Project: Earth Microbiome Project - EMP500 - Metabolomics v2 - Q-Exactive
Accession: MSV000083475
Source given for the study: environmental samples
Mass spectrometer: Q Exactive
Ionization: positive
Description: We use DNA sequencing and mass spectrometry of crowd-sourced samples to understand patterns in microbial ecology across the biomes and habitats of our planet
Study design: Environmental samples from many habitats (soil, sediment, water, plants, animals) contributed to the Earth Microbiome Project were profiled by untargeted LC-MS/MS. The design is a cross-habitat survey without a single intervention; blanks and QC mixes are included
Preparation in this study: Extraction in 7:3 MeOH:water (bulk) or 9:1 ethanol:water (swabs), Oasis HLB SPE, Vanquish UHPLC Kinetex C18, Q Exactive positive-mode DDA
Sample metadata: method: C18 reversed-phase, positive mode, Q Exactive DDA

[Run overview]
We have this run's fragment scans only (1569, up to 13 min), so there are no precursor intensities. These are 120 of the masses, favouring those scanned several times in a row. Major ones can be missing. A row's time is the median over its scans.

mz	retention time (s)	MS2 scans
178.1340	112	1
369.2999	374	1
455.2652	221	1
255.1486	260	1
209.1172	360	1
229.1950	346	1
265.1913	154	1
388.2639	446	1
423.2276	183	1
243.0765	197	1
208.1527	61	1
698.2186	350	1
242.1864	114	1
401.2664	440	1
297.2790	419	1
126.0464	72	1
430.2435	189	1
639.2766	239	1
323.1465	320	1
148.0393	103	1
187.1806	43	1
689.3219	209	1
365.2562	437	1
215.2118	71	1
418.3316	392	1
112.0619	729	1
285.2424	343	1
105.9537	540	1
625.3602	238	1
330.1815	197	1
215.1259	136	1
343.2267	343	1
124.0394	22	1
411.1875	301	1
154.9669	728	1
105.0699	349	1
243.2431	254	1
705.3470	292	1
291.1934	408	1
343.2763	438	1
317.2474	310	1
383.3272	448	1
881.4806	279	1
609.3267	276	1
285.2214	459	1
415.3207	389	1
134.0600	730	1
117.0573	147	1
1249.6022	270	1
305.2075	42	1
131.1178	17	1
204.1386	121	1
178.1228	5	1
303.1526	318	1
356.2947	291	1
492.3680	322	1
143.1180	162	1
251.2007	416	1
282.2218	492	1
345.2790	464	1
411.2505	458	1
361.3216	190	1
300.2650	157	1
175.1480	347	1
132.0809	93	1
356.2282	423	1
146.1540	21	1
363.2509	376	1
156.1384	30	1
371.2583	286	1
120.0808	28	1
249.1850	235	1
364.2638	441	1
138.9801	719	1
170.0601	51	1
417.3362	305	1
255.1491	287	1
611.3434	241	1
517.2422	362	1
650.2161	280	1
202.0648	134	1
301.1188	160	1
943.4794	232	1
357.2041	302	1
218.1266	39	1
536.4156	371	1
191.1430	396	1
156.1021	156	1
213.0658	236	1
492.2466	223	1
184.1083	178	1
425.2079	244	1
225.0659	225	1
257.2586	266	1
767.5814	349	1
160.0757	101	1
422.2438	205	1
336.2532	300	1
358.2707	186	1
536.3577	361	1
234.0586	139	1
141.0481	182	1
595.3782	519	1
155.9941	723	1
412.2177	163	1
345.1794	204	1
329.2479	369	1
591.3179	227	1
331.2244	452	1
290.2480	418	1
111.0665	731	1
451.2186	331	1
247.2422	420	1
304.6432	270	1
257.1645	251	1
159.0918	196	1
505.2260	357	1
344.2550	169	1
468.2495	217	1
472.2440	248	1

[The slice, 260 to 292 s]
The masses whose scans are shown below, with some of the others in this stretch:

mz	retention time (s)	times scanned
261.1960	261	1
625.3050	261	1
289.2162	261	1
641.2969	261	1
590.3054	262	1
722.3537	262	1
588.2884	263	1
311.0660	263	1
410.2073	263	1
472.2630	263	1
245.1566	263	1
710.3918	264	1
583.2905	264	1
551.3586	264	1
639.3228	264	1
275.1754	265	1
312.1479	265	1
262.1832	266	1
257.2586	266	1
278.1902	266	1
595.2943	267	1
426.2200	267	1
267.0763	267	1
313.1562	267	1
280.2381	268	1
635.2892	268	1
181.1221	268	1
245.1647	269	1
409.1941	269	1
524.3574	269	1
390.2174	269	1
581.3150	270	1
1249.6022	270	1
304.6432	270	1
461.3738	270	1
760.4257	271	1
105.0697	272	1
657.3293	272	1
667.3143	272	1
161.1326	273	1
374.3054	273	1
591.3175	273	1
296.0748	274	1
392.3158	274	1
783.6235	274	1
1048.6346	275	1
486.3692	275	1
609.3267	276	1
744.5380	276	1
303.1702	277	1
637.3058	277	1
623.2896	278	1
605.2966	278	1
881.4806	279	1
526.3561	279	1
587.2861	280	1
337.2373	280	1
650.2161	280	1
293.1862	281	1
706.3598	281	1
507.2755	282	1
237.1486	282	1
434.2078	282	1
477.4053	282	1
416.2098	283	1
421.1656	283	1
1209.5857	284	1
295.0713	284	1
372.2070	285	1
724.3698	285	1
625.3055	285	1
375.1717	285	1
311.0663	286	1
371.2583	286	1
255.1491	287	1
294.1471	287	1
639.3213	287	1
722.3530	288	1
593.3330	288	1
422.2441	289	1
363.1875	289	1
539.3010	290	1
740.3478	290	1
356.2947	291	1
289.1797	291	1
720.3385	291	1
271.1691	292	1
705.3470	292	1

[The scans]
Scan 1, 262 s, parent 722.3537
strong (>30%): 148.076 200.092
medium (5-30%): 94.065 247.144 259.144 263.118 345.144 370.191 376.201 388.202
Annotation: By mass alone: 94.065 C6H8N+.

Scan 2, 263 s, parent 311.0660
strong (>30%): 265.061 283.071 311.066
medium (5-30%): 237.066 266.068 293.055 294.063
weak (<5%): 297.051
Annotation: C16H11N2O5+; most likely C16H10N2O5 as [M+H]+. No structure assigned. Confidence 0.84.
Annotated peaks: 237.066 C14H9N2O2+ | 265.061 C15H9N2O3+ | 283.071 C15H11N2O4+ | 293.055 C16H9N2O4+ | 294.063 C16H10N2O4+• | 297.051 C15H9N2O5+ | 311.066 C16H11N2O5+ (precursor)

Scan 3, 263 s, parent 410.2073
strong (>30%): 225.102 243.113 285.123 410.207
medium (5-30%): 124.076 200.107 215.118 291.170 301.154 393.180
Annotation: Ion formula C23H28N3O4+; adduct and structure open. Confidence 0.99.
Annotated peaks: 124.076 C7H10NO+ | 200.107 C13H14NO+ | 215.118 C13H15N2O+ | 225.102 C14H13N2O+ | 243.113 C14H15N2O2+ | 285.123 C16H17N2O3+ | 291.170 C16H23N2O3+ | 301.154 C17H21N2O3+ | 393.180 C23H25N2O4+ | 410.207 C23H28N3O4+ (precursor)

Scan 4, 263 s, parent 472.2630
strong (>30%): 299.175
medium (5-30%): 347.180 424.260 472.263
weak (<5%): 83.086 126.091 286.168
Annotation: Tentative composition C24H39O9+. The selected precursor is its M+1 isotope peak.

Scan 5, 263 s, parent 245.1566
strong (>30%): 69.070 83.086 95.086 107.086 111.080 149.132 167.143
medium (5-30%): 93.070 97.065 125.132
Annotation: Ion formula C13H25O2S+; adduct and structure open. Confidence 0.98.
Annotated peaks: 69.070 C5H9+ | 83.086 C6H11+ | 93.070 C7H9+ | 95.086 C7H11+ | 97.065 C6H9O+ | 107.086 C8H11+ | 111.080 C7H11O+ | 125.132 C9H17+ | 149.132 C11H17+ | 167.143 C11H19O+

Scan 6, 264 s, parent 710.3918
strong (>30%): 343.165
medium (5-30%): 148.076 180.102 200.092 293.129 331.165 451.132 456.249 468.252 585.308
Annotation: Tentative composition C41H52N5O6+. Confidence 0.53.
Annotated peaks: 148.076 C9H10NO+ | 180.102 C10H14NO2+ | 200.092 C9H14NO4+ | 293.129 C18H17N2O2+ | 331.165 C18H23N2O4+ | 343.165 C19H23N2O4+ | 456.249 C25H34N3O5+ | 585.308 C34H41N4O5+

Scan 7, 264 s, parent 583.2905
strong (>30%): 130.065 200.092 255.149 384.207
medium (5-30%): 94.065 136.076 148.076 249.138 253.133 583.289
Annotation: By mass alone: 136.076 C8H10NO+, 130.065 C9H8N+, 94.065 C6H8N+. Commonly read as 130.065 (indole methylene), though other structures fit.

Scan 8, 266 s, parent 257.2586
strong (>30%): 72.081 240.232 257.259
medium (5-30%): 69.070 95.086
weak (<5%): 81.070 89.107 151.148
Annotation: Tentatively the lipid FA 11:0 amide of putrescine (C15H32N2O, [M+H]+). Confidence 0.76.
Annotated peaks: 69.070 C5H9+ | 72.081 C4H10N+ | 81.070 C6H9+ | 95.086 C7H11+ | 240.232 C15H30NO+ | 257.259 C15H33N2O+ (precursor)

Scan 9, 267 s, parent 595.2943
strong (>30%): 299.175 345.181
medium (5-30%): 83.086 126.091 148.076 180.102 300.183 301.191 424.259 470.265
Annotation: By mass alone: 126.091 C7H12NO+, 83.086 C6H11+.

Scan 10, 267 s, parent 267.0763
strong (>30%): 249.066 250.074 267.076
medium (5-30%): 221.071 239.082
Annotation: C15H11N2O3+; most likely C15H10N2O3 as [M+H]+. No structure assigned. Confidence 0.96.
Structure candidates for C15H10N2O3 [M+H]+, most likely first: 4% COc1ccc2c3cc[n+]([O-])c4ccc(=O)n(c2c1)c34 | 4% 2,12-dihydroxybenzimidazolo[2,1-a]isoquinolin-3-one, O=c1cc2ccn3c4ccccc4n(O)c3c-2cc1O | 3% [O-][n+]1c2c(O)cccc2cc2c1c1ccccc1n2O (in silico) | 89% not listed
Annotated peaks: 221.071 C14H9N2O+ | 239.082 C14H11N2O2+ | 249.066 C15H9N2O2+ | 250.074 C15H10N2O2+• | 267.076 C15H11N2O3+ (precursor)

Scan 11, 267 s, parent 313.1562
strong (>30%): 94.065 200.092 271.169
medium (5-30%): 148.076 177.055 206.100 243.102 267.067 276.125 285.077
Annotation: Tentative composition C18H26KO2+. This ion alone may not settle the call.

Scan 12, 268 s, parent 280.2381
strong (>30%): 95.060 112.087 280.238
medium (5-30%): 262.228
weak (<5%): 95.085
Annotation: C16H30N3O+; most likely C16H29N3O as [M+H]+. No structure assigned. Confidence 0.99.
Annotated peaks: 95.060 C5H7N2+ | 95.085 C7H11+ | 112.087 C5H10N3+ | 262.228 C16H28N3+ | 280.238 C16H30N3O+ (precursor)

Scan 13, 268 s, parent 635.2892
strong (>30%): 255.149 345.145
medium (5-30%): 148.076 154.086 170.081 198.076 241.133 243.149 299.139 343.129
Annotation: By mass alone: 170.081 C8H12NO3+, 154.086 C8H12NO2+.

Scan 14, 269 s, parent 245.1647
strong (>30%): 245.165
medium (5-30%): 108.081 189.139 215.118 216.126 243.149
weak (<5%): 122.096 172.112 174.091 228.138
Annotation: Ion formula C15H21N2O+; adduct and structure open. Confidence 0.98.
Annotated peaks: 108.081 C7H10N+ | 122.096 C8H12N+ | 172.112 C12H14N+ | 174.091 C11H12NO+ | 189.139 C12H17N2+ | 215.118 C13H15N2O+ | 216.126 C13H16N2O+• | 228.138 C15H18NO+ | 245.165 C15H21N2O+ (precursor)

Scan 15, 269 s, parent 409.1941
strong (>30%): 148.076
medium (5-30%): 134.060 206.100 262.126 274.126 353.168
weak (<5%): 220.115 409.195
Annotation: Formula candidates: C24H29N2O2S+ 0.70. If right, neutral C24H28N2O2S, [M+H]+. Under C24H29N2O2S+: peaks explained: 353.168 C21H25N2OS+, 274.126 C16H20NOS+, 262.126 C15H20NOS+, 220.115 C13H18NS+, 206.100 C12H16NS+, 148.076 C9H10NO+, 134.060 C8H8NO+.

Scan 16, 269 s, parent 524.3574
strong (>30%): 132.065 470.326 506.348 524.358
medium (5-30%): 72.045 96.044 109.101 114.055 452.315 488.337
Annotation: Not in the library, but it fragments like a known compound (CC(CCC(=O)O)C1CCC2C3C(O)CC4CC(NC(C=O)C(O)C(O)C(O)CO)CCC4(C)C3CCC12C) offset by -30.0106 = -CH2O. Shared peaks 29, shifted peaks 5. Likely C29H49NO7, observed as [M+H]+. The link is tentative.
Annotated peaks: 72.045 C3H6NO+ | 96.044 C5H6NO+ | 109.101 C8H13+ | 114.055 C5H8NO2+ | 132.065 C5H10NO3+ | 488.337 C29H46NO5+ | 506.348 C29H48NO6+ | 524.358 C29H50NO7+ (precursor)

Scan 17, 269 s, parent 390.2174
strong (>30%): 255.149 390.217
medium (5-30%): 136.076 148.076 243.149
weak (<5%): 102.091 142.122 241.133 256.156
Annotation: Ion formula C24H28N3O2+; adduct and structure open. Confidence 0.95.
Annotated peaks: 102.091 C5H12NO+ | 136.076 C8H10NO+ | 148.076 C9H10NO+ | 241.133 C15H17N2O+ | 243.149 C15H19N2O+ | 255.149 C16H19N2O+ | 390.217 C24H28N3O2+ (precursor)

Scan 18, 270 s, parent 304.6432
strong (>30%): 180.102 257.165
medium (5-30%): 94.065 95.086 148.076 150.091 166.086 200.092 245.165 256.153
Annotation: By mass alone: 95.086 C7H11+, 94.065 C6H8N+.

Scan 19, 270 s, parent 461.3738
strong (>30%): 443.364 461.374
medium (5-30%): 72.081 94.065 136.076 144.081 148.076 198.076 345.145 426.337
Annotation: Ion formula C28H49N2O3+; adduct and structure open. Confidence 0.98.
Annotated peaks: 72.081 C4H10N+ | 94.065 C6H8N+ | 136.076 C8H10NO+ | 144.081 C10H10N+ | 148.076 C9H10NO+ | 426.337 C28H44NO2+ | 443.364 C28H47N2O2+ | 461.374 C28H49N2O3+ (precursor)

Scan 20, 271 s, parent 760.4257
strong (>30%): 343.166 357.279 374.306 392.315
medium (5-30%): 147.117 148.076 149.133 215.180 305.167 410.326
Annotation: By mass alone: 147.117 C11H15+.

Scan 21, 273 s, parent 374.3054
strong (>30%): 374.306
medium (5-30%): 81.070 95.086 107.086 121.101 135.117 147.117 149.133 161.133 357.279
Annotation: Ion formula C24H40NO2+; adduct and structure open. Confidence 1.00.
Annotated peaks: 81.070 C6H9+ | 95.086 C7H11+ | 107.086 C8H11+ | 121.101 C9H13+ | 135.117 C10H15+ | 147.117 C11H15+ | 149.133 C11H17+ | 161.133 C12H17+ | 357.279 C24H37O2+ | 374.306 C24H40NO2+ (precursor)

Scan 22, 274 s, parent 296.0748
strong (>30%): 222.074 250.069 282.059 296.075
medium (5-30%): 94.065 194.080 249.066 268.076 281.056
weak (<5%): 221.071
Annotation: Tentative composition C12H19NNaO2S2+. This ion alone may not settle the call. Confidence 0.70.
Annotated peaks: 94.065 C6H8N+ | 250.069 C11H17NNaS2+ | 282.059 C11H17NNaO2S2+ | 296.075 C12H19NNaO2S2+ (precursor)

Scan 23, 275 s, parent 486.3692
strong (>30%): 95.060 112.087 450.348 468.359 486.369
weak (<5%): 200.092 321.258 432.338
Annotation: C29H48N3O3+; most likely C29H47N3O3 as [M+H]+. No structure assigned. Confidence 0.97.
Structure candidates for C29H47N3O3 [M+H]+, most likely first: 10% CC(CCC(=O)NCCc1cnc[nH]1)C1CCC2C3CC(O)C4CC(O)CCC4(C)C3CCC12C (in silico) | 90% not listed
Annotated peaks: 95.060 C5H7N2+ | 112.087 C5H10N3+ | 321.258 C24H33+ | 432.338 C29H42N3+ | 450.348 C29H44N3O+ | 468.359 C29H46N3O2+ | 486.369 C29H48N3O3+ (precursor)

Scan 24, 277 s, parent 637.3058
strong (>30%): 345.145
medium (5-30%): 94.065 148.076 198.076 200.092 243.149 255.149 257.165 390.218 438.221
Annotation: By mass alone: 94.065 C6H8N+. Formula candidates: C34H45N4O6S+ 0.11; C28H46N4NaO11+ 0.09.

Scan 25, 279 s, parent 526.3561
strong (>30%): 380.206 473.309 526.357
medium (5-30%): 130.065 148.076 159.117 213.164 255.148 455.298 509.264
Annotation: Tentative composition C29H52NO5S+. Confidence 0.80.
Structure candidates for C29H48O5S [M+NH4]+, most likely first: 20% CCSC(=O)C(C)C(=O)CCC(C)C1CCC2C3C(O)CC4CC(O)CCC4(C)C3CC(O)C12C | 80% not listed
Annotated peaks: 130.065 C9H8N+ | 148.076 C9H10NO+ | 159.117 C12H15+ | 213.164 C16H21+ | 455.298 C29H43O2S+ | 473.309 C29H45O3S+ | 526.357 C29H52NO5S+ (precursor)

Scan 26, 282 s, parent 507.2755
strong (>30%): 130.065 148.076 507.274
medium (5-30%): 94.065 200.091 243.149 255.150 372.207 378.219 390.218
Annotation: C32H35N4O2+; most likely C32H34N4O2 as [M+H]+. No structure assigned. Confidence 0.94.
Annotated peaks: 94.065 C6H8N+ | 130.065 C9H8N+ | 148.076 C9H10NO+ | 243.149 C15H19N2O+ | 255.150 C16H19N2O+ | 372.207 C24H26N3O+ | 390.218 C24H28N3O2+ | 507.274 C32H35N4O2+ (precursor)

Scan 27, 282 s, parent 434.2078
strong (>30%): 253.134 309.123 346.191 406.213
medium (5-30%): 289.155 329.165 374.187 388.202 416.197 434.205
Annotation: Ion formula C25H28N3O4+; adduct and structure open. Confidence 1.00.
Annotated peaks: 253.134 C16H17N2O+ | 289.155 C16H21N2O3+ | 309.123 C18H17N2O3+ | 329.165 C22H21N2O+ | 346.191 C22H24N3O+ | 374.187 C23H24N3O2+ | 388.202 C24H26N3O2+ | 406.213 C24H28N3O3+ | 416.197 C25H26N3O3+ | 434.205 C25H28N3O4+ (precursor)

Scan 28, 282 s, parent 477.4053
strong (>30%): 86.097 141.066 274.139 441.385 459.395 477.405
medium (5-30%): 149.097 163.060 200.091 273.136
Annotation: C29H53N2O3+; most likely C29H52N2O3 as [M+H]+. No structure assigned. Confidence 0.91.
Annotated peaks: 86.097 C5H12N+ | 141.066 C6H9N2O2+ | 149.097 C10H13O+ | 441.385 C29H49N2O+ | 459.395 C29H51N2O2+ | 477.405 C29H53N2O3+ (precursor)

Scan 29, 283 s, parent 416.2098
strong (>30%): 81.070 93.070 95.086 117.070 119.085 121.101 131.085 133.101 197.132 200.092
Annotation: Ion formula C20H34NO6S+; adduct and structure open. This ion alone may not settle the call. Confidence 0.91.
Annotated peaks: 81.070 C6H9+ | 93.070 C7H9+ | 95.086 C7H11+ | 117.070 C9H9+ | 119.085 C9H11+ | 121.101 C9H13+ | 131.085 C10H11+ | 133.101 C10H13+ | 197.132 C15H17+ | 200.092 C9H14NO4+

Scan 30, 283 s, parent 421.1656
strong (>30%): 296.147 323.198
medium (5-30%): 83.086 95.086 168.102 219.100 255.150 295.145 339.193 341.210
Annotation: C20H30NaO6S+; most likely C20H30O6S as [M+Na]+. No structure assigned. Confidence 0.90.
Annotated peaks: 83.086 C6H11+ | 95.086 C7H11+ | 219.100 C11H16NaO3+ | 323.198 C20H28NaO2+ | 339.193 C20H28NaO3+ | 341.210 C20H30NaO3+

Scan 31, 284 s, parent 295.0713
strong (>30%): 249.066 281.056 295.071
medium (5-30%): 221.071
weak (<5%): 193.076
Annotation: Ion formula C16H11N2O4+; adduct and structure open. Confidence 0.99.
Annotated peaks: 193.076 C13H9N2+ | 221.071 C14H9N2O+ | 249.066 C15H9N2O2+ | 281.056 C15H9N2O4+ | 295.071 C16H11N2O4+ (precursor)

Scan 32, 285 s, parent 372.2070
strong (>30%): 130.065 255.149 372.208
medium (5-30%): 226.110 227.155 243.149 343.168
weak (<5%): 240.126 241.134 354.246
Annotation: Ion formula C24H26N3O+; adduct and structure open. Confidence 0.92.
Annotated peaks: 130.065 C9H8N+ | 227.155 C15H19N2+ | 243.149 C15H19N2O+ | 255.149 C16H19N2O+ | 343.168 C22H21N3O+• | 372.208 C24H26N3O+ (precursor)

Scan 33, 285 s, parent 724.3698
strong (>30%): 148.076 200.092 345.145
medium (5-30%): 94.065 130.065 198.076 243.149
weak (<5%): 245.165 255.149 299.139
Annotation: By mass alone: 130.065 C9H8N+, 94.065 C6H8N+.

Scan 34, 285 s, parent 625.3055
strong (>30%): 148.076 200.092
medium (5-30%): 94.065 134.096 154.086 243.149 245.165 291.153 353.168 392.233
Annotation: C33H45N4O6S+; most likely C33H44N4O6S as [M+H]+. No structure assigned. Confidence 0.93.
Annotated peaks: 94.065 C6H8N+ | 134.096 C9H12N+ | 148.076 C9H10NO+ | 154.086 C8H12NO2+ | 200.092 C9H14NO4+ | 243.149 C15H19N2O+ | 245.165 C15H21N2O+ | 291.153 C16H23N2OS+ | 353.168 C21H25N2OS+ | 392.233 C24H30N3O2+

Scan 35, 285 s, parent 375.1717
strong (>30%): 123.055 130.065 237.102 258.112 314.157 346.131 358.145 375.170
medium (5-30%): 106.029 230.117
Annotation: Mass differences fit NH3 to 358.145. Formula candidates: C20H24FN2O4+ 0.67. If right, neutral C20H23FN2O4, [M+H]+. Under C20H24FN2O4+: assigned ions: 358.145 C20H21FNO4+, 258.112 C15H16NO3+, 237.102 C15H13N2O+, 230.117 C14H16NO2+, 130.065 C9H8N+, 123.055 C6H7N2O+, 106.029 C6H4NO+.

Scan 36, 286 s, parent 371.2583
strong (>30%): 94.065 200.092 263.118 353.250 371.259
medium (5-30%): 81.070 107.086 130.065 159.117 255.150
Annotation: Ion formula C24H35O3+; adduct and structure open.

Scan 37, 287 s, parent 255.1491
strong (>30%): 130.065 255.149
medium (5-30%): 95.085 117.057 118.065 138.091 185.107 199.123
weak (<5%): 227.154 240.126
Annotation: Ion formula C16H19N2O+; adduct and structure open. Confidence 0.99.
Annotated peaks: 95.085 C7H11+ | 118.065 C8H8N+ | 130.065 C9H8N+ | 138.091 C8H12NO+ | 185.107 C12H13N2+ | 199.123 C13H15N2+ | 227.154 C15H19N2+ | 255.149 C16H19N2O+ (precursor)

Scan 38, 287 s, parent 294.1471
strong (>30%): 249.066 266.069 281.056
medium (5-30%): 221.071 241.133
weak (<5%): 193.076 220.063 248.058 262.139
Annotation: Reads as metal adduct ion. Confidence 0.58.

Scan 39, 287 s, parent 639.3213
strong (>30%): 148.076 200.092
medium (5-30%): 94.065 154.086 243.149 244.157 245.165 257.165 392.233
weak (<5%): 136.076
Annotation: By mass alone: 154.086 C8H12NO2+, 94.065 C6H8N+. Formula candidates: C34H47N4O6S+ 0.13.

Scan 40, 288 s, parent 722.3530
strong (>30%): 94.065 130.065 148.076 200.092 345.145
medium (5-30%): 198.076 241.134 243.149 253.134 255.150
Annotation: By mass alone: 130.065 C9H8N+, 94.065 C6H8N+. Commonly read as 130.065 (indole methylene), though other structures fit.

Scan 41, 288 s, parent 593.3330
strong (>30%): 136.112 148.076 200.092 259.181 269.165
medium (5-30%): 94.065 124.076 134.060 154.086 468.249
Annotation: Tentative composition C33H45N4O6+. A better scan would help confirm this. Confidence 0.65.
Structure candidates for C33H44N4O6 [M+H]+, most likely first: 25% Urobilinogen, CCC1=C(C)C(Cc2[nH]c(Cc3[nH]c(CC4NC(=O)C(C)=C4CC)c(C)c3CCC(=O)O)c(CCC(=O)O)c2C)NC1=O | 75% not listed
Annotated peaks: 94.065 C6H8N+ | 124.076 C7H10NO+ | 134.060 C8H8NO+ | 136.112 C9H14N+ | 148.076 C9H10NO+ | 154.086 C8H12NO2+ | 200.092 C9H14NO4+ | 259.181 C16H23N2O+ | 269.165 C17H21N2O+ | 468.249 C26H34N3O5+

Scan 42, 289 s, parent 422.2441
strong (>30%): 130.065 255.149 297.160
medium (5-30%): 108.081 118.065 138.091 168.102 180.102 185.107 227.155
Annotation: Formula candidates: C25H32N3O3+ 0.81. If right, neutral C25H31N3O3, [M+H]+. Under C25H32N3O3+: assigned product ions: 297.160 C18H21N2O2+, 255.149 C16H19N2O+, 227.155 C15H19N2+, 185.107 C12H13N2+, 180.102 C10H14NO2+, 168.102 C9H14NO2+, 138.091 C8H12NO+, 130.065 C9H8N+, 118.065 C8H8N+, 108.081 C7H10N+.

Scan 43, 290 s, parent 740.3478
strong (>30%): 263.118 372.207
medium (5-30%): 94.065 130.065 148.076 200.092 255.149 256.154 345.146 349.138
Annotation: By mass alone: 130.065 C9H8N+, 94.065 C6H8N+.

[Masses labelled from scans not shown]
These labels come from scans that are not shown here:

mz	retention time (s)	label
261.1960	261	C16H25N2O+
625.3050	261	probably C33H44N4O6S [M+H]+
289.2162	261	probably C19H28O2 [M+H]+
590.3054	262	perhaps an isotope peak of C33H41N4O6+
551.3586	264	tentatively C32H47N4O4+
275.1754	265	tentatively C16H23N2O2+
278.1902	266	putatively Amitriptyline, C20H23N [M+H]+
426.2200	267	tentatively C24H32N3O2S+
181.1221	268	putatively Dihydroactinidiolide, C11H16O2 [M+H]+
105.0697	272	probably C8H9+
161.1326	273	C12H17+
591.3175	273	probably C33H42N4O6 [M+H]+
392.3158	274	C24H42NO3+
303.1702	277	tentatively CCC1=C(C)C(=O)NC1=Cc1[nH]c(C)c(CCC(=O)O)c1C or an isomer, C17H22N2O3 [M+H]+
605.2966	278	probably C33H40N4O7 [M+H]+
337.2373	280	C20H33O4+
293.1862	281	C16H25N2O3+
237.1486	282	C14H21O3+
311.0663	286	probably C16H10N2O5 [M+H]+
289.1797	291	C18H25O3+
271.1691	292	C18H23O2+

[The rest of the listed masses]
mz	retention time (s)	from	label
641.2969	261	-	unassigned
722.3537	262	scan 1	unassigned
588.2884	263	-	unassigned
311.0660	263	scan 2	probably C16H10N2O5 [M+H]+
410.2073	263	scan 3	C23H28N3O4+
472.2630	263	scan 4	perhaps an isotope peak of C24H39O9+
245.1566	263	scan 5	C13H25O2S+
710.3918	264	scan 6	tentatively C41H52N5O6+
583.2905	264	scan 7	unassigned
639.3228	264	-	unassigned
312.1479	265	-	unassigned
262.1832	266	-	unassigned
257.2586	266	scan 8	tentatively FA 11:0 amide of putrescine, C15H32N2O [M+H]+
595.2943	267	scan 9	unassigned
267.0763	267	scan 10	probably C15H10N2O3 [M+H]+
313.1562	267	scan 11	tentatively C18H26KO2+
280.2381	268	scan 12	probably C16H29N3O [M+H]+
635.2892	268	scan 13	unassigned
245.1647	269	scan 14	C15H21N2O+
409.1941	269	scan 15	unassigned
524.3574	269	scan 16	probably C29H49NO7 [M+H]+
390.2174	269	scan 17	C24H28N3O2+
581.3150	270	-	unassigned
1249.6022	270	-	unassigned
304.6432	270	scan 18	unassigned
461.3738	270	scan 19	C28H49N2O3+
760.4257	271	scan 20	unassigned
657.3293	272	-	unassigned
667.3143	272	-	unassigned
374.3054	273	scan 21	C24H40NO2+
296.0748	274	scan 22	tentatively C12H19NNaO2S2+
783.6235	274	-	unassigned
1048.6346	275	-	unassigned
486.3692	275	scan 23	probably C29H47N3O3 [M+H]+
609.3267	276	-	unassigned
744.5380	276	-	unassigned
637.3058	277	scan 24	unassigned
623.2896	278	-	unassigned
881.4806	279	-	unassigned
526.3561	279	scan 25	tentatively C29H52NO5S+
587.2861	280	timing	probably [M+H-H2O]+ of the molecule that gives 605.2966 (C33H40N4O7)
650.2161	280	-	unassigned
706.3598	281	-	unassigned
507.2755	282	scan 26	probably C32H34N4O2 [M+H]+
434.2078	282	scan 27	C25H28N3O4+
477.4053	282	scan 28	probably C29H52N2O3 [M+H]+
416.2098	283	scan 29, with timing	probably [M+NH4]+ of the molecule that gives 421.1656 (C20H30O6S)
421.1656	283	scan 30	probably C20H30O6S [M+Na]+
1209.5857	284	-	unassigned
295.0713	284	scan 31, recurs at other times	C16H11N2O4+ (perhaps background, or a peak's tail)
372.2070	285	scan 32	C24H26N3O+
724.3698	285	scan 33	unassigned
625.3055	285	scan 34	probably C33H44N4O6S [M+H]+
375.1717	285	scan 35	unassigned
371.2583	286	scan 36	probably C24H35O3+
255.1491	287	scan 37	C16H19N2O+
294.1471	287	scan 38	probably a metal adduct ion
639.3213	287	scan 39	unassigned
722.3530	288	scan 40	unassigned
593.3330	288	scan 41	tentatively C33H45N4O6+
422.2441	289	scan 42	unassigned
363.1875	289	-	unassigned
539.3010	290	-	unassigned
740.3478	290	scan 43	unassigned
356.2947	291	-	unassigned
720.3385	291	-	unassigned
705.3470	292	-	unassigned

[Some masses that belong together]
- At 278 s, 2 masses probably come from one molecule, C33H40N4O7: 605.2966 [M+H]+ and 587.2861 [M+H-H2O]+.
- At 283 s, 2 masses probably come from one molecule, C20H30O6S: 421.1656 [M+Na]+ and 416.2098 [M+NH4]+.